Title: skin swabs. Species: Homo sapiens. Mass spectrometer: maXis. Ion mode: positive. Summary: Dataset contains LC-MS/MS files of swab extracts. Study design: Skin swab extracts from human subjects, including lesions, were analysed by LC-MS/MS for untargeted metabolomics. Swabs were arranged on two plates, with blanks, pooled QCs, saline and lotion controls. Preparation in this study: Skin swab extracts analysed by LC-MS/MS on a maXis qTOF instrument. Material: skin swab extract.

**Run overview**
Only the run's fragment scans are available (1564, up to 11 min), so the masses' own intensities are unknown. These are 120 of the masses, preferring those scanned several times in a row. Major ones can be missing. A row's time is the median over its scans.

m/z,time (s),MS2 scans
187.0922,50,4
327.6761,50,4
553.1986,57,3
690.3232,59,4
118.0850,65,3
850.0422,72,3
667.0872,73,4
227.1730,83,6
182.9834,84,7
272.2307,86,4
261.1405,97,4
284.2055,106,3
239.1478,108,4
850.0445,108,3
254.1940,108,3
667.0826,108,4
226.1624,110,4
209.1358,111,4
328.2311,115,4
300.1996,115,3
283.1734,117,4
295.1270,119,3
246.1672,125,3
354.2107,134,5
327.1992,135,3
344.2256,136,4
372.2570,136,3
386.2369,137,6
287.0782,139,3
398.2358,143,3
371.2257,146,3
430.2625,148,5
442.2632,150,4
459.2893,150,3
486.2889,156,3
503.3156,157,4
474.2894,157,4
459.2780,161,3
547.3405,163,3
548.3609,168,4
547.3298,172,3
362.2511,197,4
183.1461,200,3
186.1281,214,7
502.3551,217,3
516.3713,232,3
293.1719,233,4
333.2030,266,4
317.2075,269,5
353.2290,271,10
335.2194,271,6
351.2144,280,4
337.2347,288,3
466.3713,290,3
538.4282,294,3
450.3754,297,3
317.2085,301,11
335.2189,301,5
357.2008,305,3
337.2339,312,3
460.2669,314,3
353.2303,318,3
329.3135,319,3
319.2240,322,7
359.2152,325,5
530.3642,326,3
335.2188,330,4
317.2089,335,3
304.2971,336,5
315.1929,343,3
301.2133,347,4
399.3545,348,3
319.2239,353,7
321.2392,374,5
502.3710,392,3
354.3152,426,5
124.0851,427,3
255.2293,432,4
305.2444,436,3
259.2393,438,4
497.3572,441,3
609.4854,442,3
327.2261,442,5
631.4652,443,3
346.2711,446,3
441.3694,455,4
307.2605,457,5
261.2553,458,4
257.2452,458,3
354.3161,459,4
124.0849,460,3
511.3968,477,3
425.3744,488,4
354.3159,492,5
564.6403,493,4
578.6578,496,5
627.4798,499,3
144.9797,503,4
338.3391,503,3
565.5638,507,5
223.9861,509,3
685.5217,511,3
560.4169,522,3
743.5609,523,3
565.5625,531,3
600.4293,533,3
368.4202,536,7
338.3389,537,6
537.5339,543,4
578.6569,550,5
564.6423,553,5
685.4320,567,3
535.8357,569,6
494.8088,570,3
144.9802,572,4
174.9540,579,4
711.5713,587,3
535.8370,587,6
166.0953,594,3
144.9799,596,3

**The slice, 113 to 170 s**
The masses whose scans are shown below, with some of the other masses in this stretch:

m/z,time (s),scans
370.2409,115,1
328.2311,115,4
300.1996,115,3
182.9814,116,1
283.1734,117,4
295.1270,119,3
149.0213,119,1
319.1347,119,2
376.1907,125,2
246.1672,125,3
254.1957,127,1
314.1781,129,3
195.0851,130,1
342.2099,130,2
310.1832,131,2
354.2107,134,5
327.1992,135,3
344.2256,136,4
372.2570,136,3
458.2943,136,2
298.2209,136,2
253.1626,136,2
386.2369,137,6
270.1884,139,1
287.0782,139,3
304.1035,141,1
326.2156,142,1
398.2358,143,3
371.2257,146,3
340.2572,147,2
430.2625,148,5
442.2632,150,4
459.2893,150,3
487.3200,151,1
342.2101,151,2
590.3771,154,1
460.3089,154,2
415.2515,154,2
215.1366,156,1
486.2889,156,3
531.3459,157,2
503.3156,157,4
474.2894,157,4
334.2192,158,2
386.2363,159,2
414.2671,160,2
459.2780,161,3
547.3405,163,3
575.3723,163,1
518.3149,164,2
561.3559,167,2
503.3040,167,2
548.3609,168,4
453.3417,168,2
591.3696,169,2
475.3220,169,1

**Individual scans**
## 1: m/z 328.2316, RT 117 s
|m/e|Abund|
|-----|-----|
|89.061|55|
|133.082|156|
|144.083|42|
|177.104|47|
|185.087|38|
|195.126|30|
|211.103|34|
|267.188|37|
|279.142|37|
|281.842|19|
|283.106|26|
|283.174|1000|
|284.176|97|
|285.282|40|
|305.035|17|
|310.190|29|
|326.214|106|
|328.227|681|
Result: Precursor loses C2H7N to 283.174. Low-mass fragments fit 89.061 C4H9O2+.

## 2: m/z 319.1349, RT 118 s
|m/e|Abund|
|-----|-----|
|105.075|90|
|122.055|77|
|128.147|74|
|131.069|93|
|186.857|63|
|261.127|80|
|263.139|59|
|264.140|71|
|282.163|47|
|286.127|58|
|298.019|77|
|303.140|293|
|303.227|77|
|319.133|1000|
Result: Ion formula probably C12H24NaO8+. This ion alone may not settle the call.

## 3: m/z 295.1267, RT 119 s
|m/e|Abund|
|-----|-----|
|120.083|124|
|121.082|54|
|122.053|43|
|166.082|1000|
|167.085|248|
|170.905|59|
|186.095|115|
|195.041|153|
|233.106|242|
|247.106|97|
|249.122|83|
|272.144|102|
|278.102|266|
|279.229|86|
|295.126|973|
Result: Tentatively Glutamylphenylalanine, NC(CCC(=O)NC(Cc1ccccc1)C(=O)O)C(=O)O (C14H18N2O5, [M+H]+). Class: Carboxylic acids and derivatives.
Assigned peaks: 120.083 C8H10N+ (C6H9NO5 lost); 195.041 C8H7N2O4+ (C6H12O lost); 247.106 C13H15N2O3+ (CH4O2 lost); 249.122 C13H17N2O3+ (CH2O2 lost); 278.102 C14H16NO5+ (NH3 lost); 295.126 C14H19N2O5+ precursor
Chance of each structure for C14H18N2O5 [M+H]+: 0.56 Glutamylphenylalanine, NC(CCC(=O)NC(Cc1ccccc1)C(=O)O)C(=O)O; 0.07 4-amino-4-[(1-carboxy-2-phenylethyl)carbamoyl]butanoic acid, NC(CCC(=O)O)C(=O)NC(Cc1ccccc1)C(=O)O; 0.37 something else

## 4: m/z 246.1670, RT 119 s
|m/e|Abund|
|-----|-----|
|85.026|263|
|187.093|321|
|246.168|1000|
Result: Ion formula probably C12H24NO4+. A better scan would help confirm this.

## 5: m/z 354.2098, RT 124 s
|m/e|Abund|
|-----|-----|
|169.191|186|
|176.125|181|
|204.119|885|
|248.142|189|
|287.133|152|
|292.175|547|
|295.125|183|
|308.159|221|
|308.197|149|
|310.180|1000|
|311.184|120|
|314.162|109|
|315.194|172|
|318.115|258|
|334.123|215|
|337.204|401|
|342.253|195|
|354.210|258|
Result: Candidate ion formulas, none certain: C19H32NO3S+, score 0.11.

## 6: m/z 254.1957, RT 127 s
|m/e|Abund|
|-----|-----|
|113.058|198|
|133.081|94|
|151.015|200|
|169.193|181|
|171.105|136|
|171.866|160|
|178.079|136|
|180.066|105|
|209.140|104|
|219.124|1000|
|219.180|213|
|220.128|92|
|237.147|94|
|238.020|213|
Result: Ion formula probably C11H28NO5+. A better scan would help confirm this. Some main peaks are unassigned, so the spectrum may be mixed.

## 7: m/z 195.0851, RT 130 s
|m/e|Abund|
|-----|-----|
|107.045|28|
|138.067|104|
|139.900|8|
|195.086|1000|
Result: Ion formula probably C6H12N4NaO2+.
Assigned peaks: 138.067 C6H8N3O+; 195.086 C6H12N4NaO2+ precursor

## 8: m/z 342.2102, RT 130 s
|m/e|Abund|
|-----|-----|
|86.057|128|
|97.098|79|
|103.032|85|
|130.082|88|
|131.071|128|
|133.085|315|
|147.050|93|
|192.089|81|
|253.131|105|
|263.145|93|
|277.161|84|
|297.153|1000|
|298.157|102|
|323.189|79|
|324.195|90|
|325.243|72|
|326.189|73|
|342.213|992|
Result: Precursor loses C2H7N to 297.153. Candidate ion formulas, none certain: C18H32NO3S+, score 0.40.

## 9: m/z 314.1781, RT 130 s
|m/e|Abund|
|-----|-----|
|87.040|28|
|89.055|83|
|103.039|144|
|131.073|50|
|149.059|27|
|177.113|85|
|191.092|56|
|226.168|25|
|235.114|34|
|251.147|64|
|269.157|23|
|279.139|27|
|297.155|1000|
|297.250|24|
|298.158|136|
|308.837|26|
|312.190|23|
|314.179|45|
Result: Ion C12H28NO8+, likely [M+NH4]+ of C12H24O8; structure open.
Assigned peaks: 103.039 C4H7O3+; 177.113 C8H17O4+ (C4H11NO4 lost); 251.147 C11H23O6+ (CH5NO2 lost); 297.155 C12H25O8+ (NH3 lost); 314.179 C12H28NO8+ precursor

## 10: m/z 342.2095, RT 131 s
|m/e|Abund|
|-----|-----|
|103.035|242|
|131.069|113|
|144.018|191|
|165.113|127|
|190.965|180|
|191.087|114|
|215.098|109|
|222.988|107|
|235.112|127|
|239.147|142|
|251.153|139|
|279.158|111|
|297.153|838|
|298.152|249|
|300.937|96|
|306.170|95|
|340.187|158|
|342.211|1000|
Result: Precursor loses C2H7N to 297.153.

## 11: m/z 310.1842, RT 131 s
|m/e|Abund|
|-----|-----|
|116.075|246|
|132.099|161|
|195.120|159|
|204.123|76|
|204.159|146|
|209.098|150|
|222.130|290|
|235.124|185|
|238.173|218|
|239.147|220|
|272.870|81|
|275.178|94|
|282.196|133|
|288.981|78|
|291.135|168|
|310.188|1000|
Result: Ion formula probably C13H28NO7+. A better scan would help confirm this.

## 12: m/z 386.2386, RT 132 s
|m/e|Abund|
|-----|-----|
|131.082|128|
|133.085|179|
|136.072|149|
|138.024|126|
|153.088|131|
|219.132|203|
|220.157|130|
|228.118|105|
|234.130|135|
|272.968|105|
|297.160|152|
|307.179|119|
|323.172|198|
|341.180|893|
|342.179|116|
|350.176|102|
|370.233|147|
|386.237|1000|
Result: Ion formula probably C20H33N3NaO3+. A better scan would help confirm this.
Assigned peaks: 153.088 C7H14NaO2+; 234.130 C17H16N+; 297.160 C16H22N2NaO2+ (C4H11NO lost); 341.180 C18H26N2NaO3+ (C2H7N lost); 342.179 C17H25N3NaO3+ (C3H8 lost); 386.237 C20H33N3NaO3+ precursor

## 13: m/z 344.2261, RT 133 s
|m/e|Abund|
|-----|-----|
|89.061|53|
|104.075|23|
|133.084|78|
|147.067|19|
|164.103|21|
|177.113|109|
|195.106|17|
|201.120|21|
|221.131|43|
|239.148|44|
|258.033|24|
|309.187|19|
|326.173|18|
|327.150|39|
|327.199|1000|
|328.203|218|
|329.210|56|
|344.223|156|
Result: [M+NH4]+ of C14H30O8, probably heptaethylene glycol, OCCOCCOCCOCCOCCOCCOCCO. Class: Organooxygen compounds. A better scan would help confirm this.
Assigned peaks: 89.061 C4H9O2+; 133.084 C6H13O3+; 177.113 C8H17O4+; 239.148 C10H23O6+ (C4H11NO2 lost); 327.199 C14H31O8+ (NH3 lost); 344.223 C14H34NO8+ precursor
Chance of each structure for C14H30O8 [M+NH4]+: 0.88 heptaethylene glycol, OCCOCCOCCOCCOCCOCCOCCO; 0.12 something else

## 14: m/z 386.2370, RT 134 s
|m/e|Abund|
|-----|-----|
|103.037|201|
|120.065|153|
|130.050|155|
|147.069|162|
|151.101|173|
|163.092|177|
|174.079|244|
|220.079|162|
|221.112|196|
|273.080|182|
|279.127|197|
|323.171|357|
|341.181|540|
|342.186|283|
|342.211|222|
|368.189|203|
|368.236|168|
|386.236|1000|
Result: Ion formula probably C20H33N3NaO3+. A better scan would help confirm this.
Assigned peaks: 120.065 C4H10NO3+; 130.050 C5H8NO3+; 341.181 C18H26N2NaO3+ (C2H7N lost); 342.211 C18H29N3NaO2+ (C2H4O lost)

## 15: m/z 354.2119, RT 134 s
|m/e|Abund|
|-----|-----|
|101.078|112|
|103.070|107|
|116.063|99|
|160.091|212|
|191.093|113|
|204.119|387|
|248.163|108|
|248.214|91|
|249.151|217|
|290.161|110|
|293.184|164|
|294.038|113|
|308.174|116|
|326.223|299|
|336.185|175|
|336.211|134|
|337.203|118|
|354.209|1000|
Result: Ion formula C15H32NO8+; adduct and structure open. A better scan would help confirm this.

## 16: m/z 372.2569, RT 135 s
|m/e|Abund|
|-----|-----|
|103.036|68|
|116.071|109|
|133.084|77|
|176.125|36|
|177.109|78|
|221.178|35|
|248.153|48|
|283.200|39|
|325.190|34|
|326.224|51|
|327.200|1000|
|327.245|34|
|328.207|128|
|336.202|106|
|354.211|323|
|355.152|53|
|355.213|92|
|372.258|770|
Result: Precursor loses C2H7N to 327.200. Low-mass fragments fit 116.071 C5H10NO2+.

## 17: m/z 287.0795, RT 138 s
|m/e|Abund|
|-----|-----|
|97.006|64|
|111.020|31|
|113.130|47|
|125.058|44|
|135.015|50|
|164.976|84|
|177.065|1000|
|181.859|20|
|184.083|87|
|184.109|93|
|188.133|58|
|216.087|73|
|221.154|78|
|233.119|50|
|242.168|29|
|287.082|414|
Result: Candidate ion formulas, none certain: C11H16N2O5P+, score 0.16.

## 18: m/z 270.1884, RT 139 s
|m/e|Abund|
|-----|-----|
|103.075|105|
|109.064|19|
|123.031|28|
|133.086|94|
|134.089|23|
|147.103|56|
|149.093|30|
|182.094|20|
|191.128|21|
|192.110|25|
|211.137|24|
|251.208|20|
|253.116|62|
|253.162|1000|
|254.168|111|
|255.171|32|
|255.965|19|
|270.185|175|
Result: Precursor loses NH3 to 253.162. Candidate ion formulas, none certain: C15H28NOS+, score 0.33.

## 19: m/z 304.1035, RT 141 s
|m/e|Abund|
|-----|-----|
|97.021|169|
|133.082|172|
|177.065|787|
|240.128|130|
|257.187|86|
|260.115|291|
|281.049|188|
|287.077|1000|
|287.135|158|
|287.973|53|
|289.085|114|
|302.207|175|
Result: Precursor loses NH3 to 287.077, CO2 to 260.115.

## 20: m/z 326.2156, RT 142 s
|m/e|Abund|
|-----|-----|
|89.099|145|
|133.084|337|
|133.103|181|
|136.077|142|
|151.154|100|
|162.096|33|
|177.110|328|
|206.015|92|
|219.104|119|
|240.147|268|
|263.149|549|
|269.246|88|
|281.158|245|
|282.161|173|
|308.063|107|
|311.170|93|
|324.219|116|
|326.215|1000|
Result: Ion formula C14H32NO7+; adduct and structure open. This ion alone may not settle the call.
Assigned peaks: 133.084 C6H13O3+ (C8H19NO4 lost); 133.103 C10H13+; 136.077 C8H10NO+; 177.110 C8H17O4+ (C6H15NO3 lost); 263.149 C12H23O6+; 281.158 C12H25O7+ (C2H7N lost); 326.215 C14H32NO7+ precursor

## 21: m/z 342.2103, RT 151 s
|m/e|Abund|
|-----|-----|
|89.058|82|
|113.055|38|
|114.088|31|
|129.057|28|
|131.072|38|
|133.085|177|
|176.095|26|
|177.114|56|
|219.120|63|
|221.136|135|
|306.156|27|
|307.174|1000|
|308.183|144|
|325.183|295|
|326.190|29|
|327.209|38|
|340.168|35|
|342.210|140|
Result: Precursor loses NH3 to 325.183, H2O + NH3 to 307.174. Candidate ion formulas, none certain: C18H32NO3S+, score 0.52; C14H32NO8+, score 0.40. Under C18H32NO3S+: assigned product ions: 325.183 C18H29O3S+, 307.174 C18H27O2S+.

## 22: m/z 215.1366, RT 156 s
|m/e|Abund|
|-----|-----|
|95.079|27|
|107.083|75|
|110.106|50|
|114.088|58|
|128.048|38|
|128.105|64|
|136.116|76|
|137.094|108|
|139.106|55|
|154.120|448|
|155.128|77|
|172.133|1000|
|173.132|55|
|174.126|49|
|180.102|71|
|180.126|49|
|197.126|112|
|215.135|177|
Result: Ion C10H19N2O3+, likely [M+H]+ of C10H18N2O3; structure open.
Assigned peaks: 107.083 C3H11N2O2+ (C7H8O lost); 128.105 C7H14NO+ (C3H5NO2 lost); 137.094 C4H13N2O3+ (C6H6 lost); 172.133 C9H18NO2+ (HNCO lost); 180.102 C10H14NO2+ (H2O + NH3 lost)
Chance of each structure for C10H18N2O3 [M+H]+: 0.38 Dethiobiotin, CC1NC(=O)NC1CCCCCC(=O)O; 0.16 2-[1-[(carbamoylamino)methyl]cyclohexyl]acetic acid, NC(=O)NCC1(CC(=O)O)CCCCC1; 0.46 something else

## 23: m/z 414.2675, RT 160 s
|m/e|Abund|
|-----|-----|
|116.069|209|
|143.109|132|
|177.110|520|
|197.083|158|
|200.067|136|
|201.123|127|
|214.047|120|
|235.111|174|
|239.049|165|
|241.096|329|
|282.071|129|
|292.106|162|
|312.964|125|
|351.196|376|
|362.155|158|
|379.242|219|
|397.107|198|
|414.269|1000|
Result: Ion formula probably C18H40NO9+. This ion alone may not settle the call.

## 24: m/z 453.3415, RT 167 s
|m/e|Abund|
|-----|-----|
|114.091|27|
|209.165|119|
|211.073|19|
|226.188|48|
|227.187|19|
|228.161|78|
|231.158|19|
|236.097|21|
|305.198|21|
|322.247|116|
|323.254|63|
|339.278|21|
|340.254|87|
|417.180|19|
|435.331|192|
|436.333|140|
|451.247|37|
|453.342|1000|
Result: Ion formula C24H45N4O4+; adduct and structure open.
Assigned peaks: 114.091 C6H12NO+; 209.165 C12H21N2O+; 227.187 C11H23N4O+; 322.247 C18H32N3O2+ (C6H13NO2 lost); 323.254 C20H35O3+ (C4H10N4O lost); 435.331 C24H43N4O3+ (H2O lost); 453.342 C24H45N4O4+ precursor

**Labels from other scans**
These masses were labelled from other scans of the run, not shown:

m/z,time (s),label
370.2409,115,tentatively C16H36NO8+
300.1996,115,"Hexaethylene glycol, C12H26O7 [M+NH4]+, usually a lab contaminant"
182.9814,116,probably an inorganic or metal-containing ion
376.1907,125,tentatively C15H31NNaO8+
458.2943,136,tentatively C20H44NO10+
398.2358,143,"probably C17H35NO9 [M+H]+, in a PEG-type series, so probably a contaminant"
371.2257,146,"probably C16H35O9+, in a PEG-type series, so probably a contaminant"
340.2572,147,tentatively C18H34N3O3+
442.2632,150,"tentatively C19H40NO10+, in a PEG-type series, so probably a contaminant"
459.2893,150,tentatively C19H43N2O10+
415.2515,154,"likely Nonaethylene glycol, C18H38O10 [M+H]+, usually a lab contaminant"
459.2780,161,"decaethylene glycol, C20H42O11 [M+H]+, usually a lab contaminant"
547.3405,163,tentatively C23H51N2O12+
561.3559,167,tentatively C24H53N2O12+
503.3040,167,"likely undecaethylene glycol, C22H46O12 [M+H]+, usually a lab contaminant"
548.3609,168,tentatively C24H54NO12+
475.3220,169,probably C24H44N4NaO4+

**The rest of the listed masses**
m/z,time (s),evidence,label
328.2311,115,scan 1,not assigned
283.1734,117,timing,"probably [M+H]+ of the molecule that gives 300.1996 (Hexaethylene glycol), usually a lab contaminant"
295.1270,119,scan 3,"tentatively Glutamylphenylalanine, C14H18N2O5 [M+H]+"
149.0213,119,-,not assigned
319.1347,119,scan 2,tentatively C12H24NaO8+
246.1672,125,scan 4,tentatively C12H24NO4+
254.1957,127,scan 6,tentatively C11H28NO5+ (the spectrum may be mixed)
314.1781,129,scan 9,probably C12H24O8 [M+NH4]+
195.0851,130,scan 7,tentatively C6H12N4NaO2+
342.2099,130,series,"probably a PEG-type polymer or detergent, one of a series with steps of C2H4O"
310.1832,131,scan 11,"tentatively C13H28NO7+, in a PEG-type series, so probably a contaminant"
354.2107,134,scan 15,"probably C15H32NO8+, in a PEG-type series, so probably a contaminant"
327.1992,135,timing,"probably [M+H]+ of the molecule that gives 344.2256 (likely heptaethylene glycol), usually a lab contaminant"
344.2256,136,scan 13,"likely heptaethylene glycol, C14H30O8 [M+NH4]+, usually a lab contaminant"
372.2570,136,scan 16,not assigned
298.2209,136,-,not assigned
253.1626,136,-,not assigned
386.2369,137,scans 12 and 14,tentatively C20H33N3NaO3+
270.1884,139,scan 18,not assigned
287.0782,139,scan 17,not assigned
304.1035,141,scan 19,not assigned
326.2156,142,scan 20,probably C14H32NO7+
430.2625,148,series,"probably a PEG-type polymer or detergent, one of a series with steps of C2H4O"
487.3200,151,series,"probably a PEG-type polymer or detergent, one of a series with steps of C2H4O"
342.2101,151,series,"probably a PEG-type polymer or detergent, one of a series with steps of C2H4O"
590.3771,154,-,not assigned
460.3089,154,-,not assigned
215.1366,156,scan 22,probably C10H18N2O3 [M+H]+
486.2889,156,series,"probably a PEG-type polymer or detergent, one of a series with steps of C2H4O"
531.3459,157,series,"probably a PEG-type polymer or detergent, one of a series with steps of C2H4O"
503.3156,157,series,"probably a PEG-type polymer or detergent, one of a series with steps of C2H4O"
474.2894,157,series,"probably a PEG-type polymer or detergent, one of a series with steps of C2H4O"
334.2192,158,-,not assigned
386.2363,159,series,"probably a PEG-type polymer or detergent, one of a series with steps of C2H4O"
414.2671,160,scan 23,tentatively C18H40NO9+
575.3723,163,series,"probably a PEG-type polymer or detergent, one of a series with steps of C2H4O"
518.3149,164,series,"probably a PEG-type polymer or detergent, one of a series with steps of C2H4O"
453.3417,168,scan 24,C24H45N4O4+
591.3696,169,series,"probably a PEG-type polymer or detergent, one of a series with steps of C2H4O"

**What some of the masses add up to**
- At 115 s, 2 masses probably come from one molecule, Hexaethylene glycol (C12H26O7), usually a lab contaminant: 300.1996 [M+NH4]+ and 283.1734 [M+H]+.
- At 136 s, 2 masses probably come from one molecule, likely heptaethylene glycol (C14H30O8), usually a lab contaminant: 344.2256 [M+NH4]+ and 327.1992 [M+H]+.